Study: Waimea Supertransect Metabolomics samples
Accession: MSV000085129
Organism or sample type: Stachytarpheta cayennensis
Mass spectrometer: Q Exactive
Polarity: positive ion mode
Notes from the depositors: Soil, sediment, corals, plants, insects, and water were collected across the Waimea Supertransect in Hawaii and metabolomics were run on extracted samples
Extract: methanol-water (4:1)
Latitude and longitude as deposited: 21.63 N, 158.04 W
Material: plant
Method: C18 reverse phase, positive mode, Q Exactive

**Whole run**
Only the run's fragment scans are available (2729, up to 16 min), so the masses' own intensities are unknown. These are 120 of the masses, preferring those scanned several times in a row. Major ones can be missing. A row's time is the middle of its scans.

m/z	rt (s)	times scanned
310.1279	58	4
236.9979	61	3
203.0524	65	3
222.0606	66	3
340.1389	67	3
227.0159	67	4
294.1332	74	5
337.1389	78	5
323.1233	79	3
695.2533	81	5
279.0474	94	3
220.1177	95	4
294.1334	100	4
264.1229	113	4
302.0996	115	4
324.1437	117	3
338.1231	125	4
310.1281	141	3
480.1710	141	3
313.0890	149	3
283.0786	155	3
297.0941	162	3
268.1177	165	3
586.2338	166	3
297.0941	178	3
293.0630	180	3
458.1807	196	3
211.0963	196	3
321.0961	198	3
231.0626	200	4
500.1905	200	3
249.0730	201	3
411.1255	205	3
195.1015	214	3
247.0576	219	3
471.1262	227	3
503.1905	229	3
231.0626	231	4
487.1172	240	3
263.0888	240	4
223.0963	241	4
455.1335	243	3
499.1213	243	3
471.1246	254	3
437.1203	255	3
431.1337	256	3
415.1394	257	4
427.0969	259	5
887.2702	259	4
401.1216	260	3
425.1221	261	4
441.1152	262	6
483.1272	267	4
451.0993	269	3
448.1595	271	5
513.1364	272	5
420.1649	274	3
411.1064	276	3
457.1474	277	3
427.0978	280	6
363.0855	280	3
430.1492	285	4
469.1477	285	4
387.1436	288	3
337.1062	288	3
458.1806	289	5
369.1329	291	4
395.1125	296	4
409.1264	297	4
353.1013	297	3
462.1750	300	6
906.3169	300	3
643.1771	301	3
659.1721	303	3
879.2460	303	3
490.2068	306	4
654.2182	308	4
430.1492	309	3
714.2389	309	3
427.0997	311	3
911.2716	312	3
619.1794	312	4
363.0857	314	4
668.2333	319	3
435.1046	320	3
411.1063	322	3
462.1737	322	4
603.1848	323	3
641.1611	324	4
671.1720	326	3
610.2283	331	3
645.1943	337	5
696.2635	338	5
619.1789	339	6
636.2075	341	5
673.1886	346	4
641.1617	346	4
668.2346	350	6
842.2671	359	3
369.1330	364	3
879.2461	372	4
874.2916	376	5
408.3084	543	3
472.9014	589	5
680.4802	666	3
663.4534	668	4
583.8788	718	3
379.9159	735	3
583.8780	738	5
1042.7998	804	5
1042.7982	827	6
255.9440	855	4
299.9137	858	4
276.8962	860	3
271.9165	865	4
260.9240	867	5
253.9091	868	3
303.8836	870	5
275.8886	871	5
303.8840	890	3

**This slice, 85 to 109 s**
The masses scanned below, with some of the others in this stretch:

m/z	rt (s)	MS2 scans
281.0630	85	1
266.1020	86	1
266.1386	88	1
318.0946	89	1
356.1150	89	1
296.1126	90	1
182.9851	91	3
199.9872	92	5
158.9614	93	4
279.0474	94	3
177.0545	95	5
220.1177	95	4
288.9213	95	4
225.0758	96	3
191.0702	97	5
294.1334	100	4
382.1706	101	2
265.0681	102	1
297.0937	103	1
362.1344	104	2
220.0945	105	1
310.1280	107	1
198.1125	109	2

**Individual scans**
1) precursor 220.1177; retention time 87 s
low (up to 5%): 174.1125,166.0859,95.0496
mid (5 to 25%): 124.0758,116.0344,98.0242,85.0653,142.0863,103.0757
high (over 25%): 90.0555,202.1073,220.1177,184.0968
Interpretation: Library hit: pantothenic acid; C9H17NO5; [M+H]+; CC(C)(CO)C(O)C(=O)NCCC(=O)O. Class: Organic oxygen compounds > Organooxygen compounds.
Assigned peaks:
- 220.1177 C9H18NO5+ (precursor)
- 202.1073 C9H16NO4+ loss of H2O
- 184.0968 C9H14NO3+ loss of 2 H2O
- 174.1125 C8H16NO3+ loss of CH2O2
- 166.0859 C9H12NO2+ loss of 3 H2O
- 142.0863 C7H12NO2+ loss of C2H6O3
- 124.0758 C7H10NO+
- 116.0344 C4H6NO3+ (piece *C(=O)NCCC(=O)O)
- 103.0757 C5H11O2+ (piece *C(O)C(C)(C)CO)
- 98.0242 C4H4NO2+
- 95.0496 C6H7O+
- 90.0555 C3H8NO2+ loss of C6H10O3
- 85.0653 C5H9O+ loss of C4H9NO4

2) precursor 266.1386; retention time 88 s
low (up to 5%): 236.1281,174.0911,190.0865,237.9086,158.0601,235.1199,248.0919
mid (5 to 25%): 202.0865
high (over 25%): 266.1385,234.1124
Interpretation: The ion is C14H20NO4+.
Assigned peaks:
- 266.1385 C14H20NO4+ (precursor)
- 236.1281 C13H18NO3+ loss of CH2O
- 234.1124 C13H16NO3+ loss of CH4O
- 202.0865 C12H12NO2+
- 190.0865 C11H12NO2+ loss of C3H8O2
- 174.0911 C11H12NO+ loss of C3H8O3
Ranked candidates for C14H19NO4 [M+H]+:
- COC(=O)C=Cc1ccc(N(CCO)CCO)cc1, p=0.18
- not listed, p=0.82

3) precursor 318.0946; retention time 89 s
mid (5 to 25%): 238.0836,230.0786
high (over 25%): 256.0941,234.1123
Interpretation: The ion is C14H17NNaO6+. This ion alone may not settle the call.
Assigned peaks:
- 256.0941 C13H15NNaO3+ loss of CH2O3
- 238.0836 C13H13NNaO2+ loss of CH4O4
- 234.1123 C13H16NO3+ loss of CHNaO3
- 230.0786 C11H13NNaO3+ loss of C3H4O3

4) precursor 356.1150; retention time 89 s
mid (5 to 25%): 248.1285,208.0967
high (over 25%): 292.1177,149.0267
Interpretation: Formula candidates: C16H22NO6S+, score 0.30.

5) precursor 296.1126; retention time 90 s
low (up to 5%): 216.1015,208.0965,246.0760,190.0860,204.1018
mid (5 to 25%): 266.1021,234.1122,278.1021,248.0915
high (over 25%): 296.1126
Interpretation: Likely formula C14H17NO6 ([M+H]+, ion C14H18NO6+).
Assigned peaks:
- 296.1126 C14H18NO6+ (precursor)
- 278.1021 C14H16NO5+ loss of H2O
- 266.1021 C13H16NO5+ loss of CH2O
- 248.0915 C13H14NO4+ loss of CH4O2
- 246.0760 C13H12NO4+
- 234.1122 C13H16NO3+ loss of CH2O3
- 216.1015 C13H14NO2+ loss of CH4O4
- 208.0965 C11H14NO3+ loss of C3H4O3
- 204.1018 C12H14NO2+ loss of C2H4O4
- 190.0860 C11H12NO2+ loss of C3H6O4

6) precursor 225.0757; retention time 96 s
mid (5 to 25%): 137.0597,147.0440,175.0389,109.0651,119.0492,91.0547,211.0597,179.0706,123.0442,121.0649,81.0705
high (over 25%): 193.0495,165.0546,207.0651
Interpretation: Likely formula C11H12O5 ([M+H]+, ion C11H13O5+).
Assigned peaks:
- 211.0597 C10H11O5+ loss of CH2
- 207.0651 C11H11O4+ loss of H2O
- 193.0495 C10H9O4+ loss of CH4O
- 179.0706 C10H11O3+ loss of CH2O2
- 175.0389 C10H7O3+
- 165.0546 C9H9O3+ loss of C2H4O2
- 147.0440 C9H7O2+ loss of C2H6O3
- 137.0597 C8H9O2+ loss of C3H4O3
- 123.0442 C7H7O2+ loss of C4H6O3
- 121.0649 C8H9O+ loss of C3H4O4
- 119.0492 C8H7O+ loss of C3H6O4
- 109.0651 C7H9O+ loss of C4H4O4
- 91.0547 C7H7+ loss of C4H6O5
- 81.0705 C6H9+ loss of C5H4O5
Ranked candidates for C11H12O5 [M+H]+:
- COC1OC(=O)c2c(O)c(C)c(O)c(C)c21 (in silico), p=0.07
- COC(=O)C1=COC2OCC34OC3CC1C24, p=0.06
- COC(=O)c1c(C)cc(=O)c(O)c(O)c1C, p=0.04
- not listed, p=0.83

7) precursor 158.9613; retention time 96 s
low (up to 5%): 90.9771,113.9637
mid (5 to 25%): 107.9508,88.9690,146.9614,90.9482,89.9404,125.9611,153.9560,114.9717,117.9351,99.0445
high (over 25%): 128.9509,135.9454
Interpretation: Reads as salt cluster ion.

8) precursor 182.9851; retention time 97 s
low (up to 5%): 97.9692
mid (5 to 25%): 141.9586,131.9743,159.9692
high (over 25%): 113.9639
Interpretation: Reads as inorganic or metal-containing ion.

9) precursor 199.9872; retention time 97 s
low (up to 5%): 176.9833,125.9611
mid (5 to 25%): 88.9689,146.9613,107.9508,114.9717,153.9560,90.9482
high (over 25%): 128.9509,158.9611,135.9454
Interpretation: Reads as inorganic or metal-containing ion.

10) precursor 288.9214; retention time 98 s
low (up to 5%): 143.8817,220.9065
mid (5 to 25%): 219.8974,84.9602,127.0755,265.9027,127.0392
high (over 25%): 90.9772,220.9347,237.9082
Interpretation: Reads as inorganic or metal-containing ion.

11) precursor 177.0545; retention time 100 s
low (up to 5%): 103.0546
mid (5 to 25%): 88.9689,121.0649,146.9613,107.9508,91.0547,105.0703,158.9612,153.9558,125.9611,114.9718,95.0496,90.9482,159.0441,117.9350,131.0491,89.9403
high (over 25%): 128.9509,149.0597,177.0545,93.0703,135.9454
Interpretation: Ion formula probably C10H9O3+.

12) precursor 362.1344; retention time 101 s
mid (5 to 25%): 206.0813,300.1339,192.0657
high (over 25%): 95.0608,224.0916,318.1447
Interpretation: Level 4: C17H19N3O6 | [M+H]+.
Assigned peaks:
- 318.1447 C16H20N3O4+ loss of CO2
- 300.1339 C16H18N3O3+ loss of CH2O3
- 224.0916 C11H14NO4+ loss of C6H6N2O2
- 206.0813 C11H12NO3+ loss of C6H8N2O3
- 192.0657 C10H10NO3+ loss of C7H10N2O3
- 95.0608 C5H7N2+

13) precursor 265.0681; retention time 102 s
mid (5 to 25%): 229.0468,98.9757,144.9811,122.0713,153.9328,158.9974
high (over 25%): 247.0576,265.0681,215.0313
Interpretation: Likely formula C11H14O6 ([M+Na]+, ion C11H14NaO6+).
Assigned peaks:
- 265.0681 C11H14NaO6+ (precursor)
- 247.0576 C11H12NaO5+ loss of H2O
Ranked candidates for C11H14O6 [M+Na]+:
- COC(=O)C1=COC(O)C2C(C)=CC(O)C12O, p=0.11
- COC(=O)C1=COC(O)C2C1C=CC2(O)CO, p=0.06
- COC(=O)C1=COC(O)=C2C(C)(O)CCC12O, p=0.04
- COC(=O)C1=COC(O)C2C(CO)=CCC12O (in silico), p=0.04
- not listed, p=0.75

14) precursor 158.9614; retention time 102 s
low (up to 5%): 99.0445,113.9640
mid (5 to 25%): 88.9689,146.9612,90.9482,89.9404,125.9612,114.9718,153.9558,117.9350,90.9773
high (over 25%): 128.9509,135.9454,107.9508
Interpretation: Reads as salt cluster ion.

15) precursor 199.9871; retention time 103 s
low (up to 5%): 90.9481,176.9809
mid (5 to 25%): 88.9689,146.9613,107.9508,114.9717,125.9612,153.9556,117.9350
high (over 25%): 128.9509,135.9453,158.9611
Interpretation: Reads as inorganic or metal-containing ion.

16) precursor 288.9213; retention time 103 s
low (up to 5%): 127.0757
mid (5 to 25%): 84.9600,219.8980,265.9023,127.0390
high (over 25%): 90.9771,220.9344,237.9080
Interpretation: Reads as inorganic or metal-containing ion.

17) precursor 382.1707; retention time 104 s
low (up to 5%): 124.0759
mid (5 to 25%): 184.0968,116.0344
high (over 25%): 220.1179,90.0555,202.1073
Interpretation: The ion is C15H28NO10+. Class: Fatty Acyls.
Assigned peaks:
- 220.1179 C9H18NO5+ loss of C6H10O5
- 202.1073 C9H16NO4+ loss of C6H12O6
- 184.0968 C9H14NO3+ loss of C6H14O7
- 124.0759 C7H10NO+
- 116.0344 C4H6NO3+
- 90.0555 C3H8NO2+

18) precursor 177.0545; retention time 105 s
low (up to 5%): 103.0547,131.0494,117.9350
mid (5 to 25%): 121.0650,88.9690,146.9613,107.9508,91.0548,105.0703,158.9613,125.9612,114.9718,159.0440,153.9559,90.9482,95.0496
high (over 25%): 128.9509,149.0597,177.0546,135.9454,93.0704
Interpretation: Ion formula probably C10H9O3+. Some main peaks are unassigned, so the spectrum may be mixed.

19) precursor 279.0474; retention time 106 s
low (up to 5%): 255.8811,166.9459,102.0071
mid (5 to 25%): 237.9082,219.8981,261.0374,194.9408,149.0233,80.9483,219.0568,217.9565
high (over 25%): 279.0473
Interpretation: Reads as inorganic or metal-containing ion.

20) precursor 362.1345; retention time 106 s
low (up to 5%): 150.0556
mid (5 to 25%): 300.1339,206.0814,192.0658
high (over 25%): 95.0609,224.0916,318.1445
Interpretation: Losses from the precursor: CO2 to 318.1445. Low-mass fragments fit 95.0609 C5H7N2+.

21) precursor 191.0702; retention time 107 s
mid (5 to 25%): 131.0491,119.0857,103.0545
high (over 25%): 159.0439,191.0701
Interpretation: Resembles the [M+H-H2O]+ spectrum of Sinapyl alcohol (COc1cc(C=CCO)cc(OC)c1O, m/z 193.0859); the precursor differs by -H2. That gives C11H11O3+. The scaffold is a hypothesis.
Assigned peaks:
- 191.0701 C11H11O3+ (precursor)
- 159.0439 C10H7O2+ loss of CH4O
- 131.0491 C9H7O+ loss of C2H4O2
- 119.0857 C9H11+ loss of C2O3
- 103.0545 C8H7+ loss of C3H4O3

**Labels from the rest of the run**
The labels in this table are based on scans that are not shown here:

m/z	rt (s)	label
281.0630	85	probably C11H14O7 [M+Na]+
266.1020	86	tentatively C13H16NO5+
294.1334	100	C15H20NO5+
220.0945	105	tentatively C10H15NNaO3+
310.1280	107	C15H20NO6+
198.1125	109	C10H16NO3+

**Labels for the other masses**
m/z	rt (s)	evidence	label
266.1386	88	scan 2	C14H20NO4+
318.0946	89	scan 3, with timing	probably [M+Na]+ of the molecule that gives 296.1126 (C14H17NO6)
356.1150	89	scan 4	no label
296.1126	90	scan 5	probably C14H17NO6 [M+H]+
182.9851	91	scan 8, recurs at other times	probably an inorganic or metal-containing ion (perhaps background, or a peak's tail)
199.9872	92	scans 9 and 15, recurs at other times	probably an inorganic or metal-containing ion (perhaps background, or a peak's tail)
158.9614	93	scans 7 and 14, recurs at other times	probably a salt cluster ion (perhaps background, or a peak's tail)
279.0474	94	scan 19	probably an inorganic or metal-containing ion
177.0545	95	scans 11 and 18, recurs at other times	tentatively C10H9O3+ (perhaps background, or a peak's tail)
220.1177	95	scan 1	putatively pantothenic acid, C9H17NO5 [M+H]+
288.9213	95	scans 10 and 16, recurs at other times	probably an inorganic or metal-containing ion (perhaps background, or a peak's tail)
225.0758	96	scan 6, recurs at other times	probably C11H12O5 [M+H]+ (perhaps background, or a peak's tail)
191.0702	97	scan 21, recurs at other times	C11H11O3+ (perhaps background, or a peak's tail)
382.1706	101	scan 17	C15H28NO10+
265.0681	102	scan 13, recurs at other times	probably C11H14O6 [M+Na]+ (perhaps background, or a peak's tail)
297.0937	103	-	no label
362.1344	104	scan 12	probably C17H19N3O6 [M+H]+

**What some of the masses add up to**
- At 90 s, 2 masses probably come from one molecule, C14H17NO6: 296.1126 [M+H]+ and 318.0946 [M+Na]+.